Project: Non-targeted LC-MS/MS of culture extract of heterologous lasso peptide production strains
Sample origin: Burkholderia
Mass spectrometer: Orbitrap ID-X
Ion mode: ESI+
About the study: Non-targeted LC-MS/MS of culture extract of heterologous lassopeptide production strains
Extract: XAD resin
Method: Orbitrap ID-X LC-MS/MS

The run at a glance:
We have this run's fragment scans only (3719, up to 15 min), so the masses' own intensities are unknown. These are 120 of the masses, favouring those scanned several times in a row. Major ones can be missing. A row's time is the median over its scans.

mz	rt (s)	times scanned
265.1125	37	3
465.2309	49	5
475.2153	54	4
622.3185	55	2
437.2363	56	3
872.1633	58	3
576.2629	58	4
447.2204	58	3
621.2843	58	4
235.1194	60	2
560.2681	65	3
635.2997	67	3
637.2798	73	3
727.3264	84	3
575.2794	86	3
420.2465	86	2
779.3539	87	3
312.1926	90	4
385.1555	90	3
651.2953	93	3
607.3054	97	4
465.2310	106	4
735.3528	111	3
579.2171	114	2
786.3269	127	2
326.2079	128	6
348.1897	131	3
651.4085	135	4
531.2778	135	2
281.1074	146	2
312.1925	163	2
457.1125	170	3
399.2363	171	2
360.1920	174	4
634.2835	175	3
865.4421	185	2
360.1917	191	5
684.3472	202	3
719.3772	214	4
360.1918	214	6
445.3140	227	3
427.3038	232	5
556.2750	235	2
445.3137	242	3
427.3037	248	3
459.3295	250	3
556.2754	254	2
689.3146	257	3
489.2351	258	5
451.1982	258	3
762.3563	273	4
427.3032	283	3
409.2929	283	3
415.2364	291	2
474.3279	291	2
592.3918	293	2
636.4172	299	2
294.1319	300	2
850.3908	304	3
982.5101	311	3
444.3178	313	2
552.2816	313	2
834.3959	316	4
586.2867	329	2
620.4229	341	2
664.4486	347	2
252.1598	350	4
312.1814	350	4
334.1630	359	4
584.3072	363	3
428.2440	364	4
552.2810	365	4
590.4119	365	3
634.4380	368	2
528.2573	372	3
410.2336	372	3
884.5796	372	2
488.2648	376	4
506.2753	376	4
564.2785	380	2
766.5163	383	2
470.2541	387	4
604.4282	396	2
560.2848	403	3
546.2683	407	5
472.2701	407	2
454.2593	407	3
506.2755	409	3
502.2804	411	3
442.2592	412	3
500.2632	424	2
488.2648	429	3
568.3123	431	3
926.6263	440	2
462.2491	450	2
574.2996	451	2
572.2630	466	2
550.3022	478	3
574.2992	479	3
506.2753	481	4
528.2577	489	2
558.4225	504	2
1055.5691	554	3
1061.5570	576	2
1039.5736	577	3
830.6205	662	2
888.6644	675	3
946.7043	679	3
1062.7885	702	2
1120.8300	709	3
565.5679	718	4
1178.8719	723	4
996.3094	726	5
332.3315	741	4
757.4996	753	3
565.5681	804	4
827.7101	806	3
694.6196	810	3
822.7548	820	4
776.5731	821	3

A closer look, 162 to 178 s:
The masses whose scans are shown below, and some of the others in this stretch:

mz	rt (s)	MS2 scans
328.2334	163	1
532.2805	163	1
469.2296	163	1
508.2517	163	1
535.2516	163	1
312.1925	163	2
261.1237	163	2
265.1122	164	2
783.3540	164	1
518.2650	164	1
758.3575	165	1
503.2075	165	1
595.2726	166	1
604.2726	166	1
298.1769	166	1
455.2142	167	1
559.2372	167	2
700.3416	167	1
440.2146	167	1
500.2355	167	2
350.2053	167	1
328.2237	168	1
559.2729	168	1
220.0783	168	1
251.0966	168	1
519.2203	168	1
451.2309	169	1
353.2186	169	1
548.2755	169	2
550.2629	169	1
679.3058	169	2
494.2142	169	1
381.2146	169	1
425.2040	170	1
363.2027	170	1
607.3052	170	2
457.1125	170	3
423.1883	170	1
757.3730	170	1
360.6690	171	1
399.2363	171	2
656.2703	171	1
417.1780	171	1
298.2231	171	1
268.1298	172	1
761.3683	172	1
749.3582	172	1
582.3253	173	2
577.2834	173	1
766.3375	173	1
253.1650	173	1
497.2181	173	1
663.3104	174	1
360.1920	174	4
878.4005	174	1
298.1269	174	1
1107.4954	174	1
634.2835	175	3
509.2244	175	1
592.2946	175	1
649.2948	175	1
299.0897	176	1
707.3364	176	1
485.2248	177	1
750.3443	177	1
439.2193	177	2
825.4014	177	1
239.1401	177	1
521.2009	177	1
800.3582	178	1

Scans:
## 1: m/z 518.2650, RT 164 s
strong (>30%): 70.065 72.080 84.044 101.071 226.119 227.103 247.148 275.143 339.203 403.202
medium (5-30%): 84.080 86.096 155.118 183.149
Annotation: Fragments with one fitting formula: 101.071 C4H9N2O+, 86.096 C5H12N+, 84.080 C5H10N+, 84.044 C4H6NO+, 72.080 C4H10N+, 70.065 C4H8N+. Possible markers: 86.096 (leucine or isoleucine immonium), 84.044 (glutamate or glutamine fragment), 70.065 (proline immonium).

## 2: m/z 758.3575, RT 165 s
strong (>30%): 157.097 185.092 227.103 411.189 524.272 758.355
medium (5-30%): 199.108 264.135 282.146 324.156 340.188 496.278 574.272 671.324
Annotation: Best ion formula, uncertain: C32H52N7O14+.
Annotated peaks: 157.097 = C7H13N2O2+; 185.092 = C8H13N2O3+; 199.108 = C9H15N2O3+; 227.103 = C10H15N2O4+; 264.135 = C13H18N3O3+; 574.272 = C24H40N5O11+; 671.324 = C29H47N6O12+; 758.355 = C32H52N7O14+ (precursor)

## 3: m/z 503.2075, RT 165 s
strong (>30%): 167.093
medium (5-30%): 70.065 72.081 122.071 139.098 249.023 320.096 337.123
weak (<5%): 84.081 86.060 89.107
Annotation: Fragments with one fitting formula: 167.093 C7H11N4O+, 139.098 C6H11N4+, 122.071 C6H8N3+, 72.081 C4H10N+, 70.065 C4H8N+.

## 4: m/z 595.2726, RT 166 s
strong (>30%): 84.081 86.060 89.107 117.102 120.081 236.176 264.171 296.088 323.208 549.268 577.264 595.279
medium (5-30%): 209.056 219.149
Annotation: Precursor loses CH2O2 to 549.268. Fragments with one fitting formula: 120.081 C8H10N+, 117.102 C5H13N2O+, 89.107 C4H13N2+, 86.060 C4H8NO+, 84.081 C5H10N+. Possible markers: 120.081 (phenylalanine immonium), 84.081 (lysine or pipecolate immonium).

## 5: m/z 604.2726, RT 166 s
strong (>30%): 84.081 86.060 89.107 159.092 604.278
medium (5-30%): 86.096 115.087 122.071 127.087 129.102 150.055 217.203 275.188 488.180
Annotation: Fragments with one fitting formula: 159.092 C10H11N2+, 129.102 C6H13N2O+, 127.087 C6H11N2O+, 122.071 C6H8N3+, 115.087 C5H11N2O+, 89.107 C4H13N2+, 86.096 C5H12N+, 86.060 C4H8NO+, 84.081 C5H10N+. Possible markers: 159.092 (tryptophan immonium), 84.081 (lysine or pipecolate immonium).

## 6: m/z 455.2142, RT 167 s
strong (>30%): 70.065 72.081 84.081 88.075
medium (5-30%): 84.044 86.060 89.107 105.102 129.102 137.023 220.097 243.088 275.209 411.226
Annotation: C20H31N4O8+; most likely C20H30N4O8 as [M+H]+. No structure assigned. This scan alone may not settle the call.
Annotated peaks: 70.065 = C4H8N+; 72.081 = C4H10N+; 84.044 = C4H6NO+; 84.081 = C5H10N+; 86.060 = C4H8NO+; 88.075 = C4H10NO+; 89.107 = C4H13N2+; 105.102 = C4H13N2O+; 129.102 = C6H13N2O+; 137.023 = C7H5O3+; 220.097 = C12H14NO3+; 243.088 = C12H11N4O2+; 275.209 = C12H27N4O3+; 411.226 = C19H31N4O6+
Possible structures for C20H30N4O8 [M+H]+ (probability): CC(C)C(NC(=O)C1CCCN1C(=O)C(CCC(=O)O)NC(=O)C1CCC(=O)N1)C(=O)O (in silico), p=0.16; other, p=0.84

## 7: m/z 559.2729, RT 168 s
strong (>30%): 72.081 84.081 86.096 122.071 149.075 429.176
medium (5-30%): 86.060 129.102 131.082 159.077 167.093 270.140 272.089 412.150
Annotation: Fragments with one fitting formula: 159.077 C6H11N2O3+, 131.082 C5H11N2O2+, 129.102 C6H13N2O+, 122.071 C6H8N3+, 86.096 C5H12N+, 86.060 C4H8NO+, 84.081 C5H10N+, 72.081 C4H10N+. Possible markers: 86.096 (leucine or isoleucine immonium), 84.081 (lysine or pipecolate immonium).

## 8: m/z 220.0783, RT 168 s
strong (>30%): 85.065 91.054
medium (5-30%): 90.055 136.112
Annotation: Fragments with one fitting formula: 91.054 C7H7+, 90.055 C3H8NO2+. Possible markers: 91.054 (benzyl or tropylium).

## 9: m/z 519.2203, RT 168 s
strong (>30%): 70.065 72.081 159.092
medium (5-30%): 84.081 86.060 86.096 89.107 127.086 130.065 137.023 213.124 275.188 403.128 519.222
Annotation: Fragments with one fitting formula: 159.092 C10H11N2+, 130.065 C9H8N+, 127.086 C6H11N2O+, 89.107 C4H13N2+, 86.096 C5H12N+, 86.060 C4H8NO+, 84.081 C5H10N+, 72.081 C4H10N+, 70.065 C4H8N+. Possible markers: 159.092 (tryptophan immonium), 70.065 (proline immonium). Ranked ion formulas (unconfirmed): C22H35N2O12+ 0.30.

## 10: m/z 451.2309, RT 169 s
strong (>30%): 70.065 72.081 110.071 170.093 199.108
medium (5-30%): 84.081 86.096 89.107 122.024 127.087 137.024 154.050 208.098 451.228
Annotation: Best ion formula, uncertain: C20H31N6O6+. Another ion of the same compound would help confirm this.
Annotated peaks: 70.065 = C4H8N+; 72.081 = C4H10N+; 84.081 = C5H10N+; 86.096 = C5H12N+; 89.107 = C4H13N2+; 110.071 = C5H8N3+; 122.024 = C6H4NO2+; 127.087 = C6H11N2O+; 137.024 = C7H5O3+; 154.050 = C7H8NO3+; 170.093 = C7H12N3O2+; 199.108 = C9H15N2O3+; 208.098 = C11H14NO3+; 451.228 = C20H31N6O6+ (precursor)

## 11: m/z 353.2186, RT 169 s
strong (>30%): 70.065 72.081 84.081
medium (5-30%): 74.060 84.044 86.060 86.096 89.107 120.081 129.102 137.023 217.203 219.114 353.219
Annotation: C17H29N4O4+; most likely C17H28N4O4 as [M+H]+. No structure assigned. Class: Carboxylic acids and derivatives.
Annotated peaks: 70.065 = C4H8N+; 72.081 = C4H10N+; 74.060 = C3H8NO+; 84.044 = C4H6NO+; 84.081 = C5H10N+; 86.060 = C4H8NO+; 86.096 = C5H12N+; 89.107 = C4H13N2+; 120.081 = C8H10N+; 129.102 = C6H13N2O+; 137.023 = C7H5O3+; 217.203 = C10H25N4O+; 219.114 = C12H15N2O2+; 353.219 = C17H29N4O4+ (precursor)
Possible structures for C17H28N4O4 [M+H]+ (probability): NCCCCNC(=O)C(N)CCCCNC(=O)c1cccc(O)c1O (in silico), p=0.13; other, p=0.87

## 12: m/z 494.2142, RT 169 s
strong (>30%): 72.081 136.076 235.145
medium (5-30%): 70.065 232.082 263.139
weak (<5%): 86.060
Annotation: Fragments with one fitting formula: 136.076 C8H10NO+, 72.081 C4H10N+, 70.065 C4H8N+. Possible markers: 136.076 (tyrosine immonium). Ranked ion formulas (unconfirmed): C23H32N3O9+ 0.39.

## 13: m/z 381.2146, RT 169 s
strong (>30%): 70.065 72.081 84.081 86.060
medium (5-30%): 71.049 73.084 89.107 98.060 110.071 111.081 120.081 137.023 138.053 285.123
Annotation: Fragments with one fitting formula: 120.081 C8H10N+, 111.081 C7H11O+, 110.071 C5H8N3+, 98.060 C5H8NO+, 89.107 C4H13N2+, 86.060 C4H8NO+, 84.081 C5H10N+, 72.081 C4H10N+, 71.049 C4H7O+, 70.065 C4H8N+. Possible markers: 110.071 (histidine immonium), 84.081 (lysine or pipecolate immonium), 70.065 (proline immonium). Ranked ion formulas (unconfirmed): C18H29N4O5+ 0.09.

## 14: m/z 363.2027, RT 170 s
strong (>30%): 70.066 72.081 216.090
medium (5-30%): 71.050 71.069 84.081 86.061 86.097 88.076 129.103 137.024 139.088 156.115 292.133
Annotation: Fragments with one fitting formula: 88.076 C4H10NO+, 86.097 C5H12N+, 86.061 C4H8NO+, 84.081 C5H10N+, 72.081 C4H10N+, 71.050 C4H7O+, 70.066 C4H8N+. Possible markers: 86.097 (leucine or isoleucine immonium), 70.066 (proline immonium). Ranked ion formulas (unconfirmed): C18H27N4O4+ 0.11.

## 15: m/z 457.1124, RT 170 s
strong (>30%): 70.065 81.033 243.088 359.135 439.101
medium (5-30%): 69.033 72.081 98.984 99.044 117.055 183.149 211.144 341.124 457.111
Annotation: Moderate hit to flavin mononucleotide, Cc1cc2nc3c(O)nc(=O)nc-3n(CC(O)C(O)C(O)COP(=O)(O)O)c2cc1C; C17H21N4O9P as [M+H]+. The formula is firmer than the structure. (Nucleosides, nucleotides, and analogues / Flavin nucleotides).
Annotated peaks: 69.033 = C4H5O+; 70.065 = C4H8N+; 72.081 = C4H10N+; 81.033 = C5H5O+; 98.984 = H4O4P+; 99.044 = C5H7O2+; 117.055 = C5H9O3+; 243.088 = C12H11N4O2+; 359.135 = C17H19N4O5+; 439.101 = C17H20N4O8P+; 457.111 = C17H22N4O9P+ (precursor)

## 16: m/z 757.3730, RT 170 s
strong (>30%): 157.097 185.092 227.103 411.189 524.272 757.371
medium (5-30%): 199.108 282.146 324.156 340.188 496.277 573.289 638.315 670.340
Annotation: C32H53N8O13+; most likely C32H52N8O13 as [M+H]+. No structure assigned. Class: Polypeptides.
Annotated peaks: 157.097 = C7H13N2O2+; 185.092 = C8H13N2O3+; 199.108 = C9H15N2O3+; 638.315 = C28H44N7O10+; 670.340 = C29H48N7O11+; 757.371 = C32H53N8O13+ (precursor)

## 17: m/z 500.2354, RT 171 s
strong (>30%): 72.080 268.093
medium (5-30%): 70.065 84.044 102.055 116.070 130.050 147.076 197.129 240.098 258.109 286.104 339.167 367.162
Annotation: Best ion formula, uncertain: C21H34N5O9+.
Annotated peaks: 70.065 = C4H8N+; 72.080 = C4H10N+; 84.044 = C4H6NO+; 102.055 = C4H8NO2+; 116.070 = C5H10NO2+; 130.050 = C5H8NO3+; 147.076 = C5H11N2O3+; 197.129 = C10H17N2O2+; 240.098 = C10H14N3O4+; 258.109 = C10H16N3O5+; 268.093 = C11H14N3O5+; 286.104 = C11H16N3O6+; 339.167 = C15H23N4O5+; 367.162 = C16H23N4O6+

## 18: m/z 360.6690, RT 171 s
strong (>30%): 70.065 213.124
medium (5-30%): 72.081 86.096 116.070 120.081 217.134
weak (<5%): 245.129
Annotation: Fragments with one fitting formula: 120.081 C8H10N+, 116.070 C5H10NO2+, 86.096 C5H12N+, 72.081 C4H10N+, 70.065 C4H8N+. Possible markers: 120.081 (phenylalanine immonium), 70.065 (proline immonium).

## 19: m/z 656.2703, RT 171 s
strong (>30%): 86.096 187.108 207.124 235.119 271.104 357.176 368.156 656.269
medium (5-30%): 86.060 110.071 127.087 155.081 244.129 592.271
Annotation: Fragments with one fitting formula: 155.081 C7H11N2O2+, 127.087 C6H11N2O+, 110.071 C5H8N3+, 86.096 C5H12N+, 86.060 C4H8NO+. Possible markers: 110.071 (histidine immonium), 86.096 (leucine or isoleucine immonium).

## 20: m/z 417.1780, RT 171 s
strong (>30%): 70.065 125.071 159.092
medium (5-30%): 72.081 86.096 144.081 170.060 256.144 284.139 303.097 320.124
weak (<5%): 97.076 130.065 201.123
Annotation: Likely O=C(O)CC(NC(=O)C(Cc1c[nH]c2ccccc12)NC(=O)C1CCCN1)C(=O)O or a close isomer (C20H24N4O6, [M+H]+). Class: Peptidomimetics.
Annotated peaks: 70.065 = C4H8N+; 72.081 = C4H10N+; 86.096 = C5H12N+; 97.076 = C5H9N2+; 125.071 = C6H9N2O+; 130.065 = C9H8N+; 144.081 = C10H10N+; 159.092 = C10H11N2+; 170.060 = C11H8NO+; 201.123 = C9H17N2O3+; 256.144 = C15H18N3O+; 284.139 = C16H18N3O2+; 303.097 = C15H15N2O5+; 320.124 = C15H18N3O5+

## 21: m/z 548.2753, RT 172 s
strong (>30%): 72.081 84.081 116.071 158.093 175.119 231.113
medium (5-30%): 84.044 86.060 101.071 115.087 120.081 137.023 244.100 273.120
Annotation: Fragments with one fitting formula: 158.093 C6H12N3O2+, 120.081 C8H10N+, 116.071 C5H10NO2+, 115.087 C5H11N2O+, 101.071 C4H9N2O+, 86.060 C4H8NO+, 84.081 C5H10N+, 84.044 C4H6NO+, 72.081 C4H10N+. Possible markers: 120.081 (phenylalanine immonium), 84.081 (lysine or pipecolate immonium), 84.044 (glutamate or glutamine fragment).

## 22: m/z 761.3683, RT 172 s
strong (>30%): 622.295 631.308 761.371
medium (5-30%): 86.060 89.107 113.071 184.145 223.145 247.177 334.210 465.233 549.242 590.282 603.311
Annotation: Fragments with one fitting formula: 113.071 C5H9N2O+, 89.107 C4H13N2+, 86.060 C4H8NO+.

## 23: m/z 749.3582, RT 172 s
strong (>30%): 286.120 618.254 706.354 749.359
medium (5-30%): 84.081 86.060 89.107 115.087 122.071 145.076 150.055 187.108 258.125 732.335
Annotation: Precursor loses HNCO to 706.354. Fragments with one fitting formula: 145.076 C9H9N2+, 122.071 C6H8N3+, 115.087 C5H11N2O+, 89.107 C4H13N2+, 86.060 C4H8NO+, 84.081 C5H10N+. Possible markers: 84.081 (lysine or pipecolate immonium).

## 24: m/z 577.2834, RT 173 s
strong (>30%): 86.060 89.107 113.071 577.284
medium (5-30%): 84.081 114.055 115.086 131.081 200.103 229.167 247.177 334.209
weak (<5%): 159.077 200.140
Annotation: Fragments with one fitting formula: 131.081 C5H11N2O2+, 115.086 C5H11N2O+, 114.055 C5H8NO2+, 113.071 C5H9N2O+, 89.107 C4H13N2+, 86.060 C4H8NO+, 84.081 C5H10N+. Possible markers: 84.081 (lysine or pipecolate immonium). Ranked ion formulas (unconfirmed): C23H41N6O11+ 0.16.

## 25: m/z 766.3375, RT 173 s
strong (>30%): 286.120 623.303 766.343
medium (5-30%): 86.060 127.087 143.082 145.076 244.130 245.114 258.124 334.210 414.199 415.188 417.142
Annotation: Fragments with one fitting formula: 145.076 C9H9N2+, 127.087 C6H11N2O+, 86.060 C4H8NO+.

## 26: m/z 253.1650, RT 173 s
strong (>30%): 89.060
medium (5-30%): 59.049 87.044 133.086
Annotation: C11H25O6+; most likely C11H24O6 as [M+H]+. No structure assigned. Class: Organooxygen compounds.
Annotated peaks: 59.049 = C3H7O+; 87.044 = C4H7O2+; 89.060 = C4H9O2+
Possible structures for C11H24O6 [M+H]+ (probability): CC(CO)OCCOCCOCCOCCO (in silico), p=0.11; other, p=0.89

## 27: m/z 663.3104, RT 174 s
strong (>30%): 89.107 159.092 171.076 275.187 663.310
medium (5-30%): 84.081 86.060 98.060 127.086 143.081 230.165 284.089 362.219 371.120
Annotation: C29H43N8O10+; most likely C29H42N8O10 as [M+H]+. No structure assigned.
Annotated peaks: 84.081 = C5H10N+; 86.060 = C4H8NO+; 89.107 = C4H13N2+; 98.060 = C5H8NO+; 127.086 = C6H11N2O+; 143.081 = C6H11N2O2+; 159.092 = C10H11N2+; 171.076 = C7H11N2O3+; 230.165 = C14H20N3+; 275.187 = C15H23N4O+; 663.310 = C29H43N8O10+ (precursor)

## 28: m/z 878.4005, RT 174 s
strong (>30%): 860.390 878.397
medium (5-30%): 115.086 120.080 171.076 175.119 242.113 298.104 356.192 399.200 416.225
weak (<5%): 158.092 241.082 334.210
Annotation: Precursor loses H2O to 860.390. Fragments with one fitting formula: 171.076 C7H11N2O3+, 120.080 C8H10N+, 115.086 C5H11N2O+. Possible markers: 120.080 (phenylalanine immonium).

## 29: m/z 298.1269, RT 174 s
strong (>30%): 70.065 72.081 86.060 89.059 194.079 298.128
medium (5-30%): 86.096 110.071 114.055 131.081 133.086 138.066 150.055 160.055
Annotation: C12H21NNaO6+; most likely C12H21NO6 as [M+Na]+. No structure assigned. Another ion of the same compound would help confirm this.
Annotated peaks: 70.065 = C4H8N+; 72.081 = C4H10N+; 86.060 = C4H8NO+; 86.096 = C5H12N+; 89.059 = C4H9O2+; 114.055 = C5H8NO2+; 150.055 = C8H8NO2+; 194.079 = C8H13NNaO3+; 298.128 = C12H21NNaO6+ (precursor)

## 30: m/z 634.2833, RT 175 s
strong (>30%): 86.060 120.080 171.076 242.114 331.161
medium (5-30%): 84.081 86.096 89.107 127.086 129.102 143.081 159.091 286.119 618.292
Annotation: C28H40N7O10+; most likely C28H39N7O10 as [M+H]+. No structure assigned. This scan alone may not settle the call.
Annotated peaks: 84.081 = C5H10N+; 86.060 = C4H8NO+; 86.096 = C5H12N+; 89.107 = C4H13N2+; 120.080 = C8H10N+; 127.086 = C6H11N2O+; 129.102 = C6H13N2O+; 143.081 = C6H11N2O2+; 159.091 = C10H11N2+; 171.076 = C7H11N2O3+; 242.114 = C10H16N3O4+; 286.119 = C15H16N3O3+

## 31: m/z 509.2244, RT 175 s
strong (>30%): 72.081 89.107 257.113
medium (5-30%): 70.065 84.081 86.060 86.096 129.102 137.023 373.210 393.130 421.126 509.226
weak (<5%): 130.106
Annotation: Fragments with one fitting formula: 89.107 C4H13N2+, 86.096 C5H12N+, 86.060 C4H8NO+, 84.081 C5H10N+, 72.081 C4H10N+, 70.065 C4H8N+. Possible markers: 84.081 (lysine or pipecolate immonium), 70.065 (proline immonium).

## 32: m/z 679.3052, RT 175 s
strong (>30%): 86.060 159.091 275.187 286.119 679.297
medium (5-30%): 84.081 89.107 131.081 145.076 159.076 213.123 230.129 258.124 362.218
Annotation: Fragments with one fitting formula: 159.091 C10H11N2+, 159.076 C6H11N2O3+, 145.076 C9H9N2+, 131.081 C5H11N2O2+, 89.107 C4H13N2+, 86.060 C4H8NO+, 84.081 C5H10N+. Possible markers: 159.091 (tryptophan immonium), 84.081 (lysine or pipecolate immonium). Ranked ion formulas (unconfirmed): C28H47N4O15+ 0.11.

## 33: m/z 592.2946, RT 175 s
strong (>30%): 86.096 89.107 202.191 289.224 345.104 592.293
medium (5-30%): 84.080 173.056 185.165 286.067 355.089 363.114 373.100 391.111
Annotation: Fragments with one fitting formula: 173.056 C6H9N2O4+, 89.107 C4H13N2+, 86.096 C5H12N+, 84.080 C5H10N+. Possible markers: 86.096 (leucine or isoleucine immonium), 84.080 (lysine or pipecolate immonium).

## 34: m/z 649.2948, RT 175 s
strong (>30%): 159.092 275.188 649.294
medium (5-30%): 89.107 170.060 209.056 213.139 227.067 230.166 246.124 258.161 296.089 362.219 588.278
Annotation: Fragments with one fitting formula: 159.092 C10H11N2+, 89.107 C4H13N2+. Possible markers: 159.092 (tryptophan immonium). Ranked ion formulas (unconfirmed): C30H46N2NaO12+ 0.27.

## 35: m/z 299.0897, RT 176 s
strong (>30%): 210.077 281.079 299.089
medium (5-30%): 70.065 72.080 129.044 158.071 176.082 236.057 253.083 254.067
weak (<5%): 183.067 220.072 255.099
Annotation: Precursor loses H2O to 281.079, CH3NO to 254.067, CH2O2 to 253.083. Ranked ion formulas (unconfirmed): C13H11N6O3+ 0.72. If right, neutral C13H10N6O3, [M+H]+. Under C13H11N6O3+: assigned ions: 281.079 C13H9N6O2+, 255.099 C12H11N6O+, 254.067 C12H8N5O2+, 253.083 C12H9N6O+, 210.077 C11H8N5+, 183.067 C10H7N4+, 158.071 C9H8N3+, 129.044 C8H5N2+.

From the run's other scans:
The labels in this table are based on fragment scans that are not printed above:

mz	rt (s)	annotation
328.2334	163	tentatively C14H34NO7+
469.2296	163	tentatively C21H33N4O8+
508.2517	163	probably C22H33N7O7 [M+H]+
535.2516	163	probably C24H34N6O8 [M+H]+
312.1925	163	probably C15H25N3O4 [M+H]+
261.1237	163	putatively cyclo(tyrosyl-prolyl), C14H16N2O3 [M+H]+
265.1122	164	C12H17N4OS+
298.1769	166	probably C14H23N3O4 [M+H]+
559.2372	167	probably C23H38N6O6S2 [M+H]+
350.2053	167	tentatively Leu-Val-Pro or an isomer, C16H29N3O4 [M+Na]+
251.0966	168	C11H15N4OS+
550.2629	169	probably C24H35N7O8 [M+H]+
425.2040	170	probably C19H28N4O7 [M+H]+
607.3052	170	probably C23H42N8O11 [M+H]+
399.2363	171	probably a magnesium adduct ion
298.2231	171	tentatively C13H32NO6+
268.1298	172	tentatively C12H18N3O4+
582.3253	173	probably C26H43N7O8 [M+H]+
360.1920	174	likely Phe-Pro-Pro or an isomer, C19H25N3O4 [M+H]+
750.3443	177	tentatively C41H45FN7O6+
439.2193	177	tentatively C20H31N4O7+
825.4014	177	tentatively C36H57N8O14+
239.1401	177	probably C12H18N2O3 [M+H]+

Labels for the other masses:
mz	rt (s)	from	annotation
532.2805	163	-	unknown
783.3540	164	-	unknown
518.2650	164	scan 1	unknown
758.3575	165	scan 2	tentatively C32H52N7O14+
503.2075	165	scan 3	unknown
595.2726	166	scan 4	unknown
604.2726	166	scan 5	unknown
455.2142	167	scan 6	probably C20H30N4O8 [M+H]+
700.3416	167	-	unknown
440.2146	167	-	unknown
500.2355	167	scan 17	tentatively C21H34N5O9+
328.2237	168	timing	probably [M+H]+ of the molecule that gives 350.2053 (tentatively Leu-Val-Pro or an isomer)
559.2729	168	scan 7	unknown
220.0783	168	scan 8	unknown
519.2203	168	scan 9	unknown
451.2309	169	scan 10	tentatively C20H31N6O6+
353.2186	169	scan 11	probably C17H28N4O4 [M+H]+
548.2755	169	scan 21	unknown
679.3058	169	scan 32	unknown
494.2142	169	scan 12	unknown
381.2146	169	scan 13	unknown
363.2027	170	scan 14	unknown
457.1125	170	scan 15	tentatively flavin mononucleotide or an isomer, C17H21N4O9P [M+H]+
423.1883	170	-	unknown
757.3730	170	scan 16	probably C32H52N8O13 [M+H]+
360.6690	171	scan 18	unknown
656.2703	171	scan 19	unknown
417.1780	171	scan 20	likely O=C(O)CC(NC(=O)C(Cc1c[nH]c2ccccc12)NC(=O)C1CCCN1)C(=O)O or an isomer, C20H24N4O6 [M+H]+
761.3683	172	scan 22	unknown
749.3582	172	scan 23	unknown
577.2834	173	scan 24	unknown
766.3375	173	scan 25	unknown
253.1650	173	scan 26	probably C11H24O6 [M+H]+
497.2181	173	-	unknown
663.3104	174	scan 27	probably C29H42N8O10 [M+H]+
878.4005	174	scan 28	unknown
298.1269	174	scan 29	probably C12H21NO6 [M+Na]+
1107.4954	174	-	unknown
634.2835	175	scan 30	probably C28H39N7O10 [M+H]+
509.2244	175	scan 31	unknown
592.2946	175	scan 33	unknown
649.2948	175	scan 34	unknown
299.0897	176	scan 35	unknown
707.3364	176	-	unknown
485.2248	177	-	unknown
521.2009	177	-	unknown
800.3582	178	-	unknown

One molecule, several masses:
- At 167 s, 2 masses probably come from one molecule, tentatively Leu-Val-Pro or an isomer (C16H29N3O4): 350.2053 [M+Na]+ and 328.2237 [M+H]+.